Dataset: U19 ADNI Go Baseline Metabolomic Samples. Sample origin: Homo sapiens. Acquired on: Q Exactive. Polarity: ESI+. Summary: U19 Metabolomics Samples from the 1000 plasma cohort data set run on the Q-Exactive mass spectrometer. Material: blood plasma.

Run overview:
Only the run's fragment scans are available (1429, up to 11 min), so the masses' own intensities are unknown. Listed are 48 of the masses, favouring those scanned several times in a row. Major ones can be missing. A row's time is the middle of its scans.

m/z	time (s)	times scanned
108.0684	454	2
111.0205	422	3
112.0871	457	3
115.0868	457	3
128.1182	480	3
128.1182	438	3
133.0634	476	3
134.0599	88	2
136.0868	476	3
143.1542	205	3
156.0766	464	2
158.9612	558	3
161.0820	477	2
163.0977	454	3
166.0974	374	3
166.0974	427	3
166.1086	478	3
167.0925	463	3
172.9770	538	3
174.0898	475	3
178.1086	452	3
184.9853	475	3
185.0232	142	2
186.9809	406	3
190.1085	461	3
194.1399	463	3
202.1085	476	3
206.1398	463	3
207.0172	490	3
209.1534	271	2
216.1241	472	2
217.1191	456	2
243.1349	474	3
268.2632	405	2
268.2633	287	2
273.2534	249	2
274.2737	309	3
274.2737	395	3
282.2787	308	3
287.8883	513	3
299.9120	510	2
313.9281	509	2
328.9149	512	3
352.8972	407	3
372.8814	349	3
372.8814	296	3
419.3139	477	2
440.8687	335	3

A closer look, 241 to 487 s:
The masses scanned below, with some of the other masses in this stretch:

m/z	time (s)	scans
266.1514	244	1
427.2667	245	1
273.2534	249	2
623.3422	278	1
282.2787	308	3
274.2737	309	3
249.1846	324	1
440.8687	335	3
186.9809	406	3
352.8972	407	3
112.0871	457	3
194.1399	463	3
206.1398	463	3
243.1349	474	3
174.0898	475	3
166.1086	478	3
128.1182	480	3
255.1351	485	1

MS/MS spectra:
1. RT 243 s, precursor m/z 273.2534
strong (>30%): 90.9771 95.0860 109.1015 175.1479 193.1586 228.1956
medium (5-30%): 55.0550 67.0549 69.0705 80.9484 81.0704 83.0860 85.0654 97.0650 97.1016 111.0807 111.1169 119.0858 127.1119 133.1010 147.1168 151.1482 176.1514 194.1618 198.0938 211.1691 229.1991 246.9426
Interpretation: Mass differences fit C2H7N to 228.1956. Low-mass fragments fit 151.1482 C11H19+, 127.1119 C8H15O+, 111.1169 C8H15+, 97.1016 C7H13+, 83.0860 C6H11+. No confident formula. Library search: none.

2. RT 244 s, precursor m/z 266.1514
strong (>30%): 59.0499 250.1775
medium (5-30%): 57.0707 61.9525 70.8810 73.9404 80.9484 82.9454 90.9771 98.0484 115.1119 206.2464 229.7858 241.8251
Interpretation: Likely formula C13H25NO2 ([M+K]+, ion C13H25KNO2+). This ion alone may not settle the call.
Assigned peaks: 57.0707 = C4H9+ | 59.0499 = C3H7O+ | 115.1119 = C7H15O+

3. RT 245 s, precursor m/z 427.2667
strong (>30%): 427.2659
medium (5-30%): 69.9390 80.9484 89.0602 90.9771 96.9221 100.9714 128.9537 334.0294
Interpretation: Ion formula C21H40NaO7+; adduct and structure open. This ion alone may not settle the call.

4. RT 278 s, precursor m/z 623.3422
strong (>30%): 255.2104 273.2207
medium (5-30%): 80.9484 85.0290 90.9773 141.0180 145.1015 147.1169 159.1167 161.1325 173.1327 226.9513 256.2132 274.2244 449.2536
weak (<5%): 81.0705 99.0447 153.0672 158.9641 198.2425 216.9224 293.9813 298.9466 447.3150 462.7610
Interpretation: Likely formula C33H50O11 ([M+H]+, ion C33H51O11+). Likely class: Steroids and steroid derivatives.
Assigned peaks: 81.0705 = C6H9+ | 85.0290 = C4H5O2+ | 99.0447 = C5H7O2+ | 141.0180 = C6H5O4+ | 145.1015 = C11H13+ | 147.1169 = C11H15+ | 159.1167 = C12H15+ | 161.1325 = C12H17+ | 173.1327 = C13H17+ | 255.2104 = C19H27+ | 273.2207 = C19H29O+ | 449.2536 = C25H37O7+
Ranked candidates for C33H50O11 [M+H]+: CC1C2C(CC3C4CCC5CC(OC6OC(C(=O)O)C(O)C(O)C6O)CCC5(C)C4CCC32C)OC12CCC(C(=O)O)CO2 (in silico): 0.14 | not listed: 0.86

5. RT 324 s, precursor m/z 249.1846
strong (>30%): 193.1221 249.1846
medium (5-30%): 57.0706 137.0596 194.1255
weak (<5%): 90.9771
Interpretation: Likely formula C16H24O2 ([M+H]+, ion C16H25O2+).
Assigned peaks: 57.0706 = C4H9+ | 137.0596 = C8H9O2+ | 193.1221 = C12H17O2+ (loss of C4H8) | 249.1846 = C16H25O2+ precursor
Ranked candidates for C16H24O2 [M+H]+: 3',5'-Bis(tert-butyl)-4'-hydroxyacetophenone, CC(=O)c1cc(C(C)(C)C)c(O)c(C(C)(C)C)c1: 0.42 | 1-(3,5-dibutyl-4-hydroxyphenyl)ethanone, CCCCc1cc(C(C)=O)cc(CCCC)c1O: 0.03 | not listed: 0.55

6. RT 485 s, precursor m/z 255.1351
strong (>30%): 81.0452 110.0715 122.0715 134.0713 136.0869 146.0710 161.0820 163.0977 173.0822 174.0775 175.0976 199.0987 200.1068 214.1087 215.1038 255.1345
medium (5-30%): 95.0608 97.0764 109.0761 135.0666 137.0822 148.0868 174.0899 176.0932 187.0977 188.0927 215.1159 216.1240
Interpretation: Ion formula C13H15N6+; adduct and structure open. This ion alone may not settle the call.
Assigned peaks: 81.0452 = C4H5N2+ | 95.0608 = C5H7N2+ | 97.0764 = C5H9N2+ | 109.0761 = C6H9N2+ | 110.0715 = C5H8N3+ | 122.0715 = C6H8N3+ | 134.0713 = C7H8N3+ | 135.0666 = C6H7N4+ | 136.0869 = C7H10N3+ | 137.0822 = C6H9N4+ | 146.0710 = C8H8N3+ | 148.0868 = C8H10N3+ | 161.0820 = C8H9N4+ (loss of C5H6N2) | 163.0977 = C8H11N4+ (loss of C5H4N2) | 173.0822 = C9H9N4+ (loss of C4H6N2) | 174.0775 = C8H8N5+ (loss of C5H7N) | 174.0899 = C9H10N4+• | 175.0976 = C9H11N4+ (loss of C4H4N2) | 176.0932 = C8H10N5+ (loss of C5H5N) | 187.0977 = C10H11N4+ (loss of C3H4N2) | 188.0927 = C9H10N5+ (loss of C4H5N) | 199.0987 = C11H11N4+ (loss of C2H4N2) | 214.1087 = C11H12N5+ (loss of C2H3N) | 215.1038 = C10H11N6+ (loss of C3H4) | 215.1159 = C11H13N5+• | 216.1240 = C11H14N5+ (loss of C2HN) | 255.1345 = C13H15N6+ precursor

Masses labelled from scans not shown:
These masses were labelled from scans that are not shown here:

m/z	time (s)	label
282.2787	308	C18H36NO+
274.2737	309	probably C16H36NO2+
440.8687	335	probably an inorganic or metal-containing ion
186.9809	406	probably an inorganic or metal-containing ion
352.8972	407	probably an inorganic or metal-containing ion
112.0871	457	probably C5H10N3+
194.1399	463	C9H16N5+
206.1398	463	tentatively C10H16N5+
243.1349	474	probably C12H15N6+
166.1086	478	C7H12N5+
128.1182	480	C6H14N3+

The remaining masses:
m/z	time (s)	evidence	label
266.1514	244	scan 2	probably C13H25NO2 [M+K]+
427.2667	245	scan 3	probably C21H40NaO7+
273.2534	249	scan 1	no label
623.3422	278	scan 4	probably C33H50O11 [M+H]+
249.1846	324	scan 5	probably C16H24O2 [M+H]+
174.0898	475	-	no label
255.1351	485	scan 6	probably C13H15N6+